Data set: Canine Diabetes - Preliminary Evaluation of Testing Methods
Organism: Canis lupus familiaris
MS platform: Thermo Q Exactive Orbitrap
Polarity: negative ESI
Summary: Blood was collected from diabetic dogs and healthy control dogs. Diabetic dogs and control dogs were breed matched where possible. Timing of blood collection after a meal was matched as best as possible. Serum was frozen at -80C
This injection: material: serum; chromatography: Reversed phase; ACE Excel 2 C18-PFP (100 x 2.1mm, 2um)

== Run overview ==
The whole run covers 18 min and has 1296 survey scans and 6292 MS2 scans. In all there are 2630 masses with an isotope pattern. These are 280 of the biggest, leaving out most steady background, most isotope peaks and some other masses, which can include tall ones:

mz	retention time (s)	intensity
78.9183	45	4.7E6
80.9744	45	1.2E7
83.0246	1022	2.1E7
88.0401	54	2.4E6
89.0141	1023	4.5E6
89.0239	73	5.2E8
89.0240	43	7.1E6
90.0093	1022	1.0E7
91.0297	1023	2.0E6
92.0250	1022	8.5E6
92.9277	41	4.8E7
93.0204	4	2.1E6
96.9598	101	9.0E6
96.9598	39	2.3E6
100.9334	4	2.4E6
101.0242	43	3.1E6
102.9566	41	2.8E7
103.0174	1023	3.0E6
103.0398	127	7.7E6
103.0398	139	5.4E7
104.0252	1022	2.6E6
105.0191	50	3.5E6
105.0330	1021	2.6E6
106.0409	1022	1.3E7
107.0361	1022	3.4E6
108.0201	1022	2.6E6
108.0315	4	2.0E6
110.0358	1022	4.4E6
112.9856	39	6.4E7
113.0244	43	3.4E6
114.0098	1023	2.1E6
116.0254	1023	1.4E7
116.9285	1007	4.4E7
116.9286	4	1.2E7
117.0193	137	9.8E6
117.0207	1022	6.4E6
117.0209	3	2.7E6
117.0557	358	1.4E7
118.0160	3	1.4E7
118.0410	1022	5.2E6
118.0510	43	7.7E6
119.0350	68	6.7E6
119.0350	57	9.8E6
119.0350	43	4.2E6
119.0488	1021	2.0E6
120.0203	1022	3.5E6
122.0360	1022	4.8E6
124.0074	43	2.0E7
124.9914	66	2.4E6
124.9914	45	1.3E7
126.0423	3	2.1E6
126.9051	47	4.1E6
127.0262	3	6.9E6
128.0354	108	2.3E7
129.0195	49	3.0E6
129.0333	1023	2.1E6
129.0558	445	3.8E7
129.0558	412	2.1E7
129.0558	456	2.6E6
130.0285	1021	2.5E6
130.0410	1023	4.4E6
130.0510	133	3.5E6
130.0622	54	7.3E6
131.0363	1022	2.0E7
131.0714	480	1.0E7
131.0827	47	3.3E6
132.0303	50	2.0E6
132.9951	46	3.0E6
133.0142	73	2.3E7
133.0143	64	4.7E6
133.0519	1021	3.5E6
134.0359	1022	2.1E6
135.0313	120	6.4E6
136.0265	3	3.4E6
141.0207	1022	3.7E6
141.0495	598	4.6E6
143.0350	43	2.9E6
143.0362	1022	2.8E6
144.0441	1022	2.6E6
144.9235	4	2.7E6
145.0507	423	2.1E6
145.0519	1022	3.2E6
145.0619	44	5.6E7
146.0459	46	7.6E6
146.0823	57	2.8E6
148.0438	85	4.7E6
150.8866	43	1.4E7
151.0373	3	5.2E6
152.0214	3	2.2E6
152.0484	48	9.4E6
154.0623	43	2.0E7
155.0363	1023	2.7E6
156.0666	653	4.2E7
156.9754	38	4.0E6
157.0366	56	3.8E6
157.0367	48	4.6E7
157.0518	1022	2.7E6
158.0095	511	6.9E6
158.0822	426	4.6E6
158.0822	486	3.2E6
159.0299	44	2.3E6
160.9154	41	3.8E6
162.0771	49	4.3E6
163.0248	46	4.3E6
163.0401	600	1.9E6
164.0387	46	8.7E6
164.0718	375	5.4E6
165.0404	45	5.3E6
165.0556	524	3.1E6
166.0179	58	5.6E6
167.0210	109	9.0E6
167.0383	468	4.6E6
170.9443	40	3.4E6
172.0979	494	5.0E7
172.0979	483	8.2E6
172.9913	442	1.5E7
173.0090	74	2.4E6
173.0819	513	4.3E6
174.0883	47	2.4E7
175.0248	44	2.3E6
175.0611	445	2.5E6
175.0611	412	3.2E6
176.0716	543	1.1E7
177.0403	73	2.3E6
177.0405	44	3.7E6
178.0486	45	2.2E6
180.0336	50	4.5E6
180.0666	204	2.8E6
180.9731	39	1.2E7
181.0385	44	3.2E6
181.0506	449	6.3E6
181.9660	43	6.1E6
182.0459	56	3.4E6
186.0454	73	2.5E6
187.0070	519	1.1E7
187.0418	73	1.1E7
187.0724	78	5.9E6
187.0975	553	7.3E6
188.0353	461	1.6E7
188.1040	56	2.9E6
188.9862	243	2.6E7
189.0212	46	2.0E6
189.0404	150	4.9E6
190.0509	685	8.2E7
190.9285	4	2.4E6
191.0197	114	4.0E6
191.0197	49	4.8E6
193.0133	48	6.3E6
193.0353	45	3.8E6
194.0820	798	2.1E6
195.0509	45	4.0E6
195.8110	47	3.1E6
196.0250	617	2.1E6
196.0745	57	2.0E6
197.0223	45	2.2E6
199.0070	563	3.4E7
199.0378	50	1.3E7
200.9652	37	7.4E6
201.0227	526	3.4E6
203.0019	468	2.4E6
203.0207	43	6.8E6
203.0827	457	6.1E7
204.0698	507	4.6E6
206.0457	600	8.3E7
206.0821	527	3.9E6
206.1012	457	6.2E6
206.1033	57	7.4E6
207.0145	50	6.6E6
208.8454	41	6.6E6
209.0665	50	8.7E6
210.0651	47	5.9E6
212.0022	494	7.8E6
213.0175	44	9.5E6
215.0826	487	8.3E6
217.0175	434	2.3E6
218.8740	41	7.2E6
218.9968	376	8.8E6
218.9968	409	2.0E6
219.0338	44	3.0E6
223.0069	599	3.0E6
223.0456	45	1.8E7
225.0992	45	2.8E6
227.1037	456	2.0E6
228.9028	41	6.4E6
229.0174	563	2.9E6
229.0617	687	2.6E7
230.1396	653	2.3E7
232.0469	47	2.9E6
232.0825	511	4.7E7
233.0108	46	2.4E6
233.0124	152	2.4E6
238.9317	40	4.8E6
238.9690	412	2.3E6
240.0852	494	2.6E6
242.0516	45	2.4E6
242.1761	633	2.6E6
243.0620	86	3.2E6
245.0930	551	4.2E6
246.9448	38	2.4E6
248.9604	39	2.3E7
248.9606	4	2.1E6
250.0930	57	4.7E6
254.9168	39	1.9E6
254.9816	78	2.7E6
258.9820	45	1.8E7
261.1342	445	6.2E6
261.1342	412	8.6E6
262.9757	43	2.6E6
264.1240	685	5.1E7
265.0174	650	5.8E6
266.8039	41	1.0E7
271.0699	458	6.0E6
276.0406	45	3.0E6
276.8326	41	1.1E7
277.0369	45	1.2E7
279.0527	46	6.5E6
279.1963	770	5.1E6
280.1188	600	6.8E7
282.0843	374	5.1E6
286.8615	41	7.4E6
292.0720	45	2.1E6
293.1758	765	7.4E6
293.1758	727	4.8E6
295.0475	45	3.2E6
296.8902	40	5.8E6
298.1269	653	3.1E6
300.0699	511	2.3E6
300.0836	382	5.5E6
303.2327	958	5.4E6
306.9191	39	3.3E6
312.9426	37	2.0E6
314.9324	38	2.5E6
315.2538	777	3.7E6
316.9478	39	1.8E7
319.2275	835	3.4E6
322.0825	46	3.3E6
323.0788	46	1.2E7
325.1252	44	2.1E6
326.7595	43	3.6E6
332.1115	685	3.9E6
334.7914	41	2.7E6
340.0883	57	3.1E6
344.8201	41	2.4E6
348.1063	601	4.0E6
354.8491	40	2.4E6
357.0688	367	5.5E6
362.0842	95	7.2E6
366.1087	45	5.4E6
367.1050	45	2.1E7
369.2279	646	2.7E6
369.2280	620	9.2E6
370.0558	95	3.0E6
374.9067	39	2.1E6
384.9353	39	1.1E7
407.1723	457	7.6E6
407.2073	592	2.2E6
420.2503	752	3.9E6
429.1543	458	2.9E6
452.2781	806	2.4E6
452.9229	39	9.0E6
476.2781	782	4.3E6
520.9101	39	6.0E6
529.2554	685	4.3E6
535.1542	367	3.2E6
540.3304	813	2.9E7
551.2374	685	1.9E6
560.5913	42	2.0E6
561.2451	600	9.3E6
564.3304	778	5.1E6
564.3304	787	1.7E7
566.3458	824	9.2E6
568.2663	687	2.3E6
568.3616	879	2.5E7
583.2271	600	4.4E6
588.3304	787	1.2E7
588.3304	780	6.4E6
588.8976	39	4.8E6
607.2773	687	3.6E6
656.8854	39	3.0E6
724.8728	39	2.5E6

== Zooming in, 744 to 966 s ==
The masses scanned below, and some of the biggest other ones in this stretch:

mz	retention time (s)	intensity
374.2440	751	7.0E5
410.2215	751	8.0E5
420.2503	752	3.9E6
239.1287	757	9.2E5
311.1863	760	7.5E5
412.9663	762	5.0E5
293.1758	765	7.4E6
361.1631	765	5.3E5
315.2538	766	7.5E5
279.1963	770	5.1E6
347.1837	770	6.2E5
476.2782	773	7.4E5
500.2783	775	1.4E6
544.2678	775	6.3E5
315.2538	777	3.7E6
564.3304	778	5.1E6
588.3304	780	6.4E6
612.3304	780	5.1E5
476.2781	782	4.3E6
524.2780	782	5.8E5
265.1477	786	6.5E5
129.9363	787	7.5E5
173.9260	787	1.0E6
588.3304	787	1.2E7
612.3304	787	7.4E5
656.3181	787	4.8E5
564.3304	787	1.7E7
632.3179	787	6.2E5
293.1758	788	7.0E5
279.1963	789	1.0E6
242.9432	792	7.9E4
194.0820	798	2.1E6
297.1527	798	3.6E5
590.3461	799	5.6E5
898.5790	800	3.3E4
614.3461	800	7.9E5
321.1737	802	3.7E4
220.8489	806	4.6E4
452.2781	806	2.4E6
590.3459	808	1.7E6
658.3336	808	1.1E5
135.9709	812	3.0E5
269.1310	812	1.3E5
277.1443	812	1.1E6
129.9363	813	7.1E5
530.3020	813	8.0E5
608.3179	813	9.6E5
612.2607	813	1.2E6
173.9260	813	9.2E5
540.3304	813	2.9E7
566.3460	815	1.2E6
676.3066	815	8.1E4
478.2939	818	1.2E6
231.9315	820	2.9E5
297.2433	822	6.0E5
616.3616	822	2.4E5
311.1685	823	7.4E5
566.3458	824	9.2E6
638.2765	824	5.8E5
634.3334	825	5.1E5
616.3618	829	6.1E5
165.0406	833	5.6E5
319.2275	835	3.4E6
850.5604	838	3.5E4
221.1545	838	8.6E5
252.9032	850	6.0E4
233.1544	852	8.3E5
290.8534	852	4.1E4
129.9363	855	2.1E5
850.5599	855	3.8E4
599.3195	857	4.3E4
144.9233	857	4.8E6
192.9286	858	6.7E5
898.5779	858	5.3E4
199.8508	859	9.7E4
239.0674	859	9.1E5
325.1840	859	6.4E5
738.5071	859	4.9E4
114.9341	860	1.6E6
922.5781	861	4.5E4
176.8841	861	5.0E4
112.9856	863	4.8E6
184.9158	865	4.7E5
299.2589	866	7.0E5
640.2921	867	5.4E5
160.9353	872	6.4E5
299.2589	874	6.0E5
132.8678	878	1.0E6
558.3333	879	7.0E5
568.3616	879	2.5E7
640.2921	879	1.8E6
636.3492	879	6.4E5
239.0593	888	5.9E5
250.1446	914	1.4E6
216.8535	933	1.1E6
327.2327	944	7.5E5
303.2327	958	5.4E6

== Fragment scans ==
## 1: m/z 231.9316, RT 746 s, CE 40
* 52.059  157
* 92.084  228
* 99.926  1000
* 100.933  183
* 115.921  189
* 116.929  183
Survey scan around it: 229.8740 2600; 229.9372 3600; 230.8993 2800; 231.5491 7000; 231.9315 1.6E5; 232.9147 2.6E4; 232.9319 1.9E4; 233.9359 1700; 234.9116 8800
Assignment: Likely inorganic or metal-containing ion. (p = 0.80)

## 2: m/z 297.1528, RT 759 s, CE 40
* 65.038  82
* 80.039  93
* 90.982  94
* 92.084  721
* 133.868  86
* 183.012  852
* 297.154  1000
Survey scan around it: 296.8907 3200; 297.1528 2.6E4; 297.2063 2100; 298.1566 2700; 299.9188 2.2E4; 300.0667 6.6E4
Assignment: Tentative composition C16H25O3S-. A better scan would help confirm this.

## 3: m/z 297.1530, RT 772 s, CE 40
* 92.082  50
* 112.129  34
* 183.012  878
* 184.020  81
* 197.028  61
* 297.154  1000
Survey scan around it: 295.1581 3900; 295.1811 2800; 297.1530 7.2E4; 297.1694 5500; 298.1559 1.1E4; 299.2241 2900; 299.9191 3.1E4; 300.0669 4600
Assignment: Ion C16H25O3S-, likely [M-H]- of C16H26O3S; structure open. (p = 0.99). Class: Benzene and substituted derivatives.
Fragment ions:
183.012 C8H7O3S-
197.028 C9H9O3S-
297.154 precursor
Chance of each structure for C16H26O3S [M-H]-:
4-decan-3-ylbenzenesulfonic acid, CCCCCCCC(CC)c1ccc(S(=O)(=O)O)cc1 19%
4-decan-2-ylbenzenesulfonic acid, CCCCCCCCC(C)c1ccc(S(=O)(=O)O)cc1 7%
4-decylbenzenesulfonic acid, CCCCCCCCCCc1ccc(S(=O)(=O)O)cc1 5%
4-decan-5-ylbenzenesulfonic acid, CCCCCC(CCCC)c1ccc(S(=O)(=O)O)cc1 4%
C10-LAS, CCCCCCC(CCC)c1ccc(S(=O)(=O)O)cc1 4%
none of these 61%

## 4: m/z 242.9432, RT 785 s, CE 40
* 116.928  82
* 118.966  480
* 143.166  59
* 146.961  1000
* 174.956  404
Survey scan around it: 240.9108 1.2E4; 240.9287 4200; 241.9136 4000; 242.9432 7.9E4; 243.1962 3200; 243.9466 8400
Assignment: Likely inorganic or metal-containing ion. A better scan would help confirm this. (p = 0.78)

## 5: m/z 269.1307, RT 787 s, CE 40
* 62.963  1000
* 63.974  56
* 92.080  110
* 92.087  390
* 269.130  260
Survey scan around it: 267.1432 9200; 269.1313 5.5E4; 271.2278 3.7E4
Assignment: Tentative composition C14H22O3P-. (p = 0.52)

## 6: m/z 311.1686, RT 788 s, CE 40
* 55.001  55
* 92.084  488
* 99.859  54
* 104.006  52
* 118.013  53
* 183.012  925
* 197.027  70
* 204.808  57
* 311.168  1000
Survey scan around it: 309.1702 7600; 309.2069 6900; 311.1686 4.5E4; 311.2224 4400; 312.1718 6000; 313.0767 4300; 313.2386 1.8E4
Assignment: Likely C11-LAS, CCCCCCC(CCCC)c1ccc(S(=O)(=O)O)cc1 or a close isomer (C17H28O3S, [M-H]-). (p = 0.74).
Fragment ions:
183.012 C8H7O3S-
197.027 C9H9O3S-
311.168 precursor
Chance of each structure for C17H28O3S [M-H]-:
C11-LAS, CCCCCCC(CCCC)c1ccc(S(=O)(=O)O)cc1 20%
4-undecylbenzenesulfonic acid, CCCCCCCCCCCc1ccc(S(=O)(=O)O)cc1 9%
4-undecan-3-ylbenzenesulfonic acid, CCCCCCCCC(CC)c1ccc(S(=O)(=O)O)cc1 7%
4-undecan-2-ylbenzenesulfonic acid, CCCCCCCCCC(C)c1ccc(S(=O)(=O)O)cc1 5%
none of these 59%

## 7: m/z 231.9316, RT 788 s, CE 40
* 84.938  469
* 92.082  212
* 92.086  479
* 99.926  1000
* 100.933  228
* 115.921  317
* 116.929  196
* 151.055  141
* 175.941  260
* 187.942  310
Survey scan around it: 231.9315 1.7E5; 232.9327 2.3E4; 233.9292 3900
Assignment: Likely inorganic or metal-containing ion. (p = 0.80)

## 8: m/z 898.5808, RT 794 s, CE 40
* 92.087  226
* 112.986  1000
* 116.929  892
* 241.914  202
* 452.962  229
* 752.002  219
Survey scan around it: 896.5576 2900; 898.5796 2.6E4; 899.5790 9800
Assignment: Tentative composition C48H85NO12P-. This ion alone may not settle the call. Much of the strong signal is not assigned to this ion.

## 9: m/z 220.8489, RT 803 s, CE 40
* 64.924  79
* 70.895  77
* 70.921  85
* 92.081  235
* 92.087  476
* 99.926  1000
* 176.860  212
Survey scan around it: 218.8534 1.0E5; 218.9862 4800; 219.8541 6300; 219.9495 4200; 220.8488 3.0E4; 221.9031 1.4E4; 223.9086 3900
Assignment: Likely inorganic or metal-containing ion. (p = 0.80)

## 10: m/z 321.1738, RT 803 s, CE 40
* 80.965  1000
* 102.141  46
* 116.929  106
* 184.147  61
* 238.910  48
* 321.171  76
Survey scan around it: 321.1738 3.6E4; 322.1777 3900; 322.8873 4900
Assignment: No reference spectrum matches. Formula candidates: C15H29O5S- 0.43.

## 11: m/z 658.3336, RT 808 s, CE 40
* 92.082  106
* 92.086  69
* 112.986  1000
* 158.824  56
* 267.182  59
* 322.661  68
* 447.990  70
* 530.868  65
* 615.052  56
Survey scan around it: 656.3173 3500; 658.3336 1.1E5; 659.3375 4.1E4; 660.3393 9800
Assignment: Tentative composition C30H54NNaO11P-. This ion alone may not settle the call. (p = 0.77).
Fragment ions:
112.986 C2H2NaO4-
267.182 C12H27O6-

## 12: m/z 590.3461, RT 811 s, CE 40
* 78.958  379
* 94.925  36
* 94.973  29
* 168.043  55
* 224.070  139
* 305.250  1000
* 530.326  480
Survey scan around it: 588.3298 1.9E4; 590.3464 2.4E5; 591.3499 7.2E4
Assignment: Fragments are those of a lysophosphatidylcholine. Mass fits LPC 20:3, C28H52NO7P, as [M+HCOO]-.
Fragment ions:
78.958 O3P-
168.043 C4H11NO4P-
224.070 C7H15NO5P-
305.250 C20H33O2-
530.326 C27H49NO7P-

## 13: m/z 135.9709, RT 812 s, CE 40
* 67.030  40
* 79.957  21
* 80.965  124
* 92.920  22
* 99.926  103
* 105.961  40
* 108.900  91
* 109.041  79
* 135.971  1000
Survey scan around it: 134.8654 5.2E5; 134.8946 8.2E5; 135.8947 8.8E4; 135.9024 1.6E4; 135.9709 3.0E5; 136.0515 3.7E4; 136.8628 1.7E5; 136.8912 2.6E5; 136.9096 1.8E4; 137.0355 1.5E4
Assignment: Ion C2H2NO4S-, likely [M-H]- of C2H3NO4S; structure open.

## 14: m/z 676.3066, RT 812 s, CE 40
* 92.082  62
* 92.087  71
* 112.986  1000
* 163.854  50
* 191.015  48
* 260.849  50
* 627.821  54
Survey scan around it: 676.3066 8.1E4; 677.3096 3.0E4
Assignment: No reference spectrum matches. Formula candidates: C40H45F3NO3S- 0.13.

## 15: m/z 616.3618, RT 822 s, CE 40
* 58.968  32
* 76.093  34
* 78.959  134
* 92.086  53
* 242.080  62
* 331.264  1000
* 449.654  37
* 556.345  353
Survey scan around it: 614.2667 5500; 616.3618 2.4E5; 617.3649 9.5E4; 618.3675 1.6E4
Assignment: Tentatively the lipid LPC 22:4 (C30H54NO7P, [M+HCOO]-). (p = 0.51).
Fragment ions:
78.959 O3P-
242.080 C7H17NO6P-
331.264 C22H35O2-

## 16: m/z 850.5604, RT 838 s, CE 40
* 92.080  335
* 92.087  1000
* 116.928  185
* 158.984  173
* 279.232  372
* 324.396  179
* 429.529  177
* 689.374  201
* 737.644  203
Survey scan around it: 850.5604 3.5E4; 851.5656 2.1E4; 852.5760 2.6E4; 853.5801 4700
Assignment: Tentative composition C47H81NO10P-. Much of the strong signal is not assigned to this ion.

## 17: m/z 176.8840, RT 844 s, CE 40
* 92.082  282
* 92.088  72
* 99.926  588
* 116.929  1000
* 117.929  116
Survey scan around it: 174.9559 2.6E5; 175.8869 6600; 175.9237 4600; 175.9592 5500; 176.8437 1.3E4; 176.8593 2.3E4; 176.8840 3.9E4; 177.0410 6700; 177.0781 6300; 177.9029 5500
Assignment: Likely inorganic or metal-containing ion. (p = 0.80) The spectrum may be mixed.

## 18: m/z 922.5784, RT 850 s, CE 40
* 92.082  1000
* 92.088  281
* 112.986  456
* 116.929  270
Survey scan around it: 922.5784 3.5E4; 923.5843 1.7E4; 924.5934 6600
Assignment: Tentative composition C48H86NNaO12P-. This ion alone may not settle the call. Much of the strong signal is not assigned to this ion.

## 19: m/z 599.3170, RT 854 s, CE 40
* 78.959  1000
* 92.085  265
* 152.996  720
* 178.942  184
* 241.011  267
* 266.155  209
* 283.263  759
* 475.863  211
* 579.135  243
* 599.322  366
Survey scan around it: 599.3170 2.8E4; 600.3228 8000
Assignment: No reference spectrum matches. Formula candidates: C25H53N4O6P2S- 0.21.

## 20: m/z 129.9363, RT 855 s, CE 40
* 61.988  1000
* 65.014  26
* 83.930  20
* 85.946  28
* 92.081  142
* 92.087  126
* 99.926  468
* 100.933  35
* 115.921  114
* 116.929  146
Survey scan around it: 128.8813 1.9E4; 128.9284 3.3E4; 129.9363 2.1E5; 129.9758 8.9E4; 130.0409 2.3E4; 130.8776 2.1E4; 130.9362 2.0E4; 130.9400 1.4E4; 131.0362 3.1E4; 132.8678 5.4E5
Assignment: Likely inorganic or metal-containing ion. (p = 0.80)

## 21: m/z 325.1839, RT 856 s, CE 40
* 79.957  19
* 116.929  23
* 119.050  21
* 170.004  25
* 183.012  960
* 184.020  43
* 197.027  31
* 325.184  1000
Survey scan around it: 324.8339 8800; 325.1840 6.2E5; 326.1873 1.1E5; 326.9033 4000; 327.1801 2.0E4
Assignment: Tentatively 4-dodecan-6-ylbenzenesulfonic acid, CCCCCCC(CCCCC)c1ccc(S(=O)(=O)O)cc1 or a related isomer (C18H30O3S, [M-H]-). (p = 0.52). Class: Benzene and substituted derivatives.
Fragment ions:
183.012 C8H7O3S-
325.184 precursor

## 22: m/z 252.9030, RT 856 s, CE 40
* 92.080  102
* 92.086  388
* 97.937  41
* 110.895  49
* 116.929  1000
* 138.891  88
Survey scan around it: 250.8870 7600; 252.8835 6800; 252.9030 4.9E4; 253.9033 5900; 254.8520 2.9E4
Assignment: Likely inorganic or metal-containing ion. (p = 0.80)

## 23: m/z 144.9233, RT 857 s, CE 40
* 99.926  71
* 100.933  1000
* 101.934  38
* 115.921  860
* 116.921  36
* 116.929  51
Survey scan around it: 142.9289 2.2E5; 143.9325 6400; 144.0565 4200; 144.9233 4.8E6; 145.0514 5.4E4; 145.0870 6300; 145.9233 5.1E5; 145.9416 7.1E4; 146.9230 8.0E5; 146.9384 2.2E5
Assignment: Likely inorganic or metal-containing ion. (p = 0.80)

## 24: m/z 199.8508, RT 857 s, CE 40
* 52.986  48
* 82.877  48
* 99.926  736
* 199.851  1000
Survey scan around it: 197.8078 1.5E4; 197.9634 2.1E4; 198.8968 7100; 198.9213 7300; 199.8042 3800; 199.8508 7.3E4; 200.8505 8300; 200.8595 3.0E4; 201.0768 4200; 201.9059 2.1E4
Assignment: Likely inorganic or metal-containing ion. A better scan would help confirm this. (p = 0.78)

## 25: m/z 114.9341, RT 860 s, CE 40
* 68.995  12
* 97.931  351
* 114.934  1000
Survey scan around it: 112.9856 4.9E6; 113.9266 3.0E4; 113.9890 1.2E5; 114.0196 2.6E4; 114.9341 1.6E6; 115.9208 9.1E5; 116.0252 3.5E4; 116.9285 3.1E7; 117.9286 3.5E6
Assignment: Likely inorganic or metal-containing ion. A better scan would help confirm this. (p = 0.78)

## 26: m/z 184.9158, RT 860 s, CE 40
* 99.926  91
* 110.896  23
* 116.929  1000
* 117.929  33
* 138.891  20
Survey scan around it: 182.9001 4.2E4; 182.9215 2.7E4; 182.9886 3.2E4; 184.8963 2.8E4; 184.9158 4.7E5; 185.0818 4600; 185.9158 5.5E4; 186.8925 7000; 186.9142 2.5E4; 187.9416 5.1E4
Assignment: Likely inorganic or metal-containing ion. (p = 0.80)

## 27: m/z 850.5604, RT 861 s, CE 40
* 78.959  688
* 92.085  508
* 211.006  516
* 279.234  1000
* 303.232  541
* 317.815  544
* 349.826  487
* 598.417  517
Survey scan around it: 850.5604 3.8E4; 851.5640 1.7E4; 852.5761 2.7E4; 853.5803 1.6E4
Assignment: Likely the lipid PC 38:6 (C46H80NO8P, [M+HCOO]-).

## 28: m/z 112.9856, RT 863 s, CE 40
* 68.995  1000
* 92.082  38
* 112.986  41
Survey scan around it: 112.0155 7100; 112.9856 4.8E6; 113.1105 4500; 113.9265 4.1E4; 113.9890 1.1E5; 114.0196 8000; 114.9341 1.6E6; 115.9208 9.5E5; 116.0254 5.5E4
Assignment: Ion C2F3O2-, likely [M-H]- of C2HF3O2; structure open. (p = 0.89).
Fragment ions:
68.995 CF3-
112.986 precursor
Chance of each structure for C2HF3O2 [M-H]-:
Trifluoroacetic acid, O=C(O)C(F)(F)F 15%
2,2-difluoro-2-hydroxyacetyl fluoride, O=C(F)C(O)(F)F 6%
none of these 79%

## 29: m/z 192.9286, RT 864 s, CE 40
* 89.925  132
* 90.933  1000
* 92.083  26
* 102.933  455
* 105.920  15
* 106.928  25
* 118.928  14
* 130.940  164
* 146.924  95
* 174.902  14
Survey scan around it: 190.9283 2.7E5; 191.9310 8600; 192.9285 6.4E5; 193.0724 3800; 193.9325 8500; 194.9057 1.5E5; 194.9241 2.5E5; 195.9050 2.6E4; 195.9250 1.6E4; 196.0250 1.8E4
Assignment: Likely inorganic or metal-containing ion. (p = 0.80)

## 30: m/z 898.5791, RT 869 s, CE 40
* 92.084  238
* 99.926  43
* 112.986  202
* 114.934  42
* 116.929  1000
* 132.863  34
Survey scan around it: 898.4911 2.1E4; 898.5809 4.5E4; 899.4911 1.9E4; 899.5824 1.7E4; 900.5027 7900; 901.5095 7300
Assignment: Tentative composition C48H85NO12P-. This ion alone may not settle the call. Much of the strong signal is not assigned to this ion.

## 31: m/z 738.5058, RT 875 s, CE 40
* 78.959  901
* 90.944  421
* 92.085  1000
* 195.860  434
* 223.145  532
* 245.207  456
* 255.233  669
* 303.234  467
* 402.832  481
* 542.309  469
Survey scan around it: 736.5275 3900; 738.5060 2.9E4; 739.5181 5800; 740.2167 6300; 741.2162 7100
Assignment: Tentative composition C41H73NO8P-. A better scan would help confirm this. Much of the strong signal is not assigned to this ion.

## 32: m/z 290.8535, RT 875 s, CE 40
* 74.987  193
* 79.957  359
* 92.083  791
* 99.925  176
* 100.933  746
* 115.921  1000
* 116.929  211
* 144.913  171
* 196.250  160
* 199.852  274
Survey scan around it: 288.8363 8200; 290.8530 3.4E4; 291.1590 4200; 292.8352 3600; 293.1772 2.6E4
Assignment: Likely inorganic or metal-containing ion. (p = 0.80)

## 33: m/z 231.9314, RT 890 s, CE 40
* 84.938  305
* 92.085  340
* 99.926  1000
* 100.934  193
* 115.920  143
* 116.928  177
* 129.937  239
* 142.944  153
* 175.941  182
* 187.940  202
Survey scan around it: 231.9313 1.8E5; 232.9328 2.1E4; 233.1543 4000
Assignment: Likely inorganic or metal-containing ion. (p = 0.80)

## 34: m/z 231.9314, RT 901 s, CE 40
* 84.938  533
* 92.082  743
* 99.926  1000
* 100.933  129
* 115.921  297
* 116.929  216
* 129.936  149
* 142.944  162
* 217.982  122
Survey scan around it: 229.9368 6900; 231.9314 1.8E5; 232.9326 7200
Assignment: Likely inorganic or metal-containing ion. (p = 0.80)

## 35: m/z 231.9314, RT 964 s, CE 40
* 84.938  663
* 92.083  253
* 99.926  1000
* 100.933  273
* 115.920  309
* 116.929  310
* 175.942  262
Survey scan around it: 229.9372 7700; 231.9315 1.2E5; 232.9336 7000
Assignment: Likely inorganic or metal-containing ion. (p = 0.80)

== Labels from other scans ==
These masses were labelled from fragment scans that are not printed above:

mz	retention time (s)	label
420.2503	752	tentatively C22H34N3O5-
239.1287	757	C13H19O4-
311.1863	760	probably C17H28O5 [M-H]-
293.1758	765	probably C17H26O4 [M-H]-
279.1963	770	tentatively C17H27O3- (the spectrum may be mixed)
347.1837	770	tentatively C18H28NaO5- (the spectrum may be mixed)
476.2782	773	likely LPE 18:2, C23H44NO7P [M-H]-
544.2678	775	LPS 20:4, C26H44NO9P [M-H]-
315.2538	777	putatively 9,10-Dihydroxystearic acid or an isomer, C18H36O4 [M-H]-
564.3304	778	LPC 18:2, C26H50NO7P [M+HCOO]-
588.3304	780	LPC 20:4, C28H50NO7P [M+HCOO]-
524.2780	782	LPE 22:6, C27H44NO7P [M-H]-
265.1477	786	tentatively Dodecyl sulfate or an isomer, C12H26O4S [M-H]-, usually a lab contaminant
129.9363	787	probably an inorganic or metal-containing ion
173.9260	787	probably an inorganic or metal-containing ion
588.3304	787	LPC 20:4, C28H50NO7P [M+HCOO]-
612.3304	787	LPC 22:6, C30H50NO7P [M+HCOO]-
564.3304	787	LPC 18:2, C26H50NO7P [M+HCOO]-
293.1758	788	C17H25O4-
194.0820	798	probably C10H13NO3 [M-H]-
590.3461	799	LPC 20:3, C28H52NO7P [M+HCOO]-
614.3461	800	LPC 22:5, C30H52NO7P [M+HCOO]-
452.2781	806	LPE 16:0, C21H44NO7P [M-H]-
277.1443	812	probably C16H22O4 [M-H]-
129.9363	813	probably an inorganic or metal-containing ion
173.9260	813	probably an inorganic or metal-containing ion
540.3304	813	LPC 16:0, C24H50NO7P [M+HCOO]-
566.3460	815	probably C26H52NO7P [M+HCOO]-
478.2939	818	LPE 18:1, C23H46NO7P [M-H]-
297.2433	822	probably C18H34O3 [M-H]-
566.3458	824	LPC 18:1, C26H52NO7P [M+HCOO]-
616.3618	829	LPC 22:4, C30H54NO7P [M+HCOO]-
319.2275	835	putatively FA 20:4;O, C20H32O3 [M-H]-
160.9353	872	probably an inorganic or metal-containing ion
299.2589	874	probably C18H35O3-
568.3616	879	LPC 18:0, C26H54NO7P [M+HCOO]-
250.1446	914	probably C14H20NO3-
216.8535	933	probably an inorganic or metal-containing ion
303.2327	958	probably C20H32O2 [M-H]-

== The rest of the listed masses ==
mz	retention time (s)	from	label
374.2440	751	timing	probably [M-H]- of the molecule that gives 420.2503 (tentatively C21H33N3O3)
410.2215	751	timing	probably [M+Cl]- of the molecule that gives 420.2503 (tentatively C21H33N3O3)
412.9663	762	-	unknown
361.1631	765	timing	probably [M-H+HCOONa]- of the molecule that gives 293.1758 (C17H26O4)
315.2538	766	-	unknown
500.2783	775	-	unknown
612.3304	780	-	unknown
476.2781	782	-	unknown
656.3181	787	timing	probably [M+HCOO+HCOONa]- of the molecule that gives 588.3304 (LPC 20:4)
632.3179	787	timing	probably [M+HCOO+HCOONa]- of the molecule that gives 564.3304 (LPC 18:2)
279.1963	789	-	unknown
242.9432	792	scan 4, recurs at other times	probably an inorganic or metal-containing ion (perhaps background, or a peak's tail)
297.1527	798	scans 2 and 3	probably C16H26O3S [M-H]-
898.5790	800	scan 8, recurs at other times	tentatively C48H85NO12P- (the spectrum may be mixed) (perhaps background, or a peak's tail)
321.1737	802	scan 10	unknown
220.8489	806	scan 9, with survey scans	probably an isotope peak of 218.8533
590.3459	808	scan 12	LPC 20:3, C28H52NO7P [M+HCOO]-
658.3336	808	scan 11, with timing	probably [M+HCOO+HCOONa]- of the molecule that gives 590.3459 (LPC 20:3)
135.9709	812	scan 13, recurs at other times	probably C2H3NO4S [M-H]- (perhaps background, or a peak's tail)
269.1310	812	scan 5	tentatively C14H22O3P-
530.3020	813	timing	probably [M+Cl]- of the molecule that gives 540.3304 (LPC 16:0)
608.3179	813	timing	probably [M+HCOO+HCOONa]- of the molecule that gives 540.3304 (LPC 16:0)
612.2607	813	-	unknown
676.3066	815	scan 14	unknown
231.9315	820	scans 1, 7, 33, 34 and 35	probably an inorganic or metal-containing ion
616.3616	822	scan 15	tentatively LPC 22:4, C30H54NO7P [M+HCOO]-
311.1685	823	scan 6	likely C11-LAS or an isomer, C17H28O3S [M-H]-, usually a lab contaminant
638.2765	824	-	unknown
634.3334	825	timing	probably [M+HCOO+HCOONa]- of the molecule that gives 566.3458 (LPC 18:1)
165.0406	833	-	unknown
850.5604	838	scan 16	tentatively C47H81NO10P- (the spectrum may be mixed)
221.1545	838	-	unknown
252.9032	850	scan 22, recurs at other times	probably an inorganic or metal-containing ion (perhaps background, or a peak's tail)
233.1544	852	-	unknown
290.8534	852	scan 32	probably an inorganic or metal-containing ion
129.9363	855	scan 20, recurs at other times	probably an inorganic or metal-containing ion (perhaps background, or a peak's tail)
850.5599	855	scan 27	likely PC 38:6, C46H80NO8P [M+HCOO]-
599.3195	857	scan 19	unknown
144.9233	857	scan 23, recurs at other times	probably an inorganic or metal-containing ion (perhaps background, or a peak's tail)
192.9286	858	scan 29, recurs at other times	probably an inorganic or metal-containing ion (perhaps background, or a peak's tail)
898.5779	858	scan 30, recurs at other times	tentatively C48H85NO12P- (the spectrum may be mixed) (perhaps background, or a peak's tail)
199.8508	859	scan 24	probably an inorganic or metal-containing ion
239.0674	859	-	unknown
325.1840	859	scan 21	tentatively 4-dodecan-6-ylbenzenesulfonic acid or an isomer, C18H30O3S [M-H]-, usually a lab contaminant
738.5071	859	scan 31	tentatively C41H73NO8P- (the spectrum may be mixed)
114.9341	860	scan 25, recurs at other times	probably an inorganic or metal-containing ion (perhaps background, or a peak's tail)
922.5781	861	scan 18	tentatively C48H86NNaO12P- (the spectrum may be mixed)
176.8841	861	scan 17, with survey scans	probably an isotope peak of 174.8869
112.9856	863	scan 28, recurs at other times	probably C2HF3O2 [M-H]- (perhaps background, or a peak's tail)
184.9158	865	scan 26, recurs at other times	probably an inorganic or metal-containing ion (perhaps background, or a peak's tail)
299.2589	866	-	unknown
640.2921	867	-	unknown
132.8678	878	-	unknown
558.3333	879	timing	probably [M+Cl]- of the molecule that gives 568.3616 (LPC 18:0)
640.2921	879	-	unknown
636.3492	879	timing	probably [M+HCOO+HCOONa]- of the molecule that gives 568.3616 (LPC 18:0)
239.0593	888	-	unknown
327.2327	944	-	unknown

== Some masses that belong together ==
- At 752 s, 3 masses probably come from one molecule, C21H33N3O3: 420.2503 [M+HCOO]-, 374.2440 [M-H]- and 410.2215 [M+Cl]-.
- At 765 s, 2 masses probably come from one molecule, C17H26O4: 293.1758 [M-H]- and 361.1631 [M-H+HCOONa]-.
- At 787 s, 2 masses probably come from one molecule, LPC 20:4 (C28H50NO7P): 588.3304 [M+HCOO]- and 656.3181 [M+HCOO+HCOONa]-.
- At 787 s, 2 masses probably come from one molecule, LPC 18:2 (C26H50NO7P): 564.3304 [M+HCOO]- and 632.3179 [M+HCOO+HCOONa]-.
- At 808 s, 2 masses probably come from one molecule, LPC 20:3 (C28H52NO7P): 590.3459 [M+HCOO]- and 658.3336 [M+HCOO+HCOONa]-.
- At 813 s, 3 masses probably come from one molecule, LPC 16:0 (C24H50NO7P): 540.3304 [M+HCOO]-, 530.3020 [M+Cl]- and 608.3179 [M+HCOO+HCOONa]-.
- At 824 s, 2 masses probably come from one molecule, LPC 18:1 (C26H52NO7P): 566.3458 [M+HCOO]- and 634.3334 [M+HCOO+HCOONa]-.
- At 879 s, 3 masses probably come from one molecule, LPC 18:0 (C26H54NO7P): 568.3616 [M+HCOO]-, 558.3333 [M+Cl]- and 636.3492 [M+HCOO+HCOONa]-.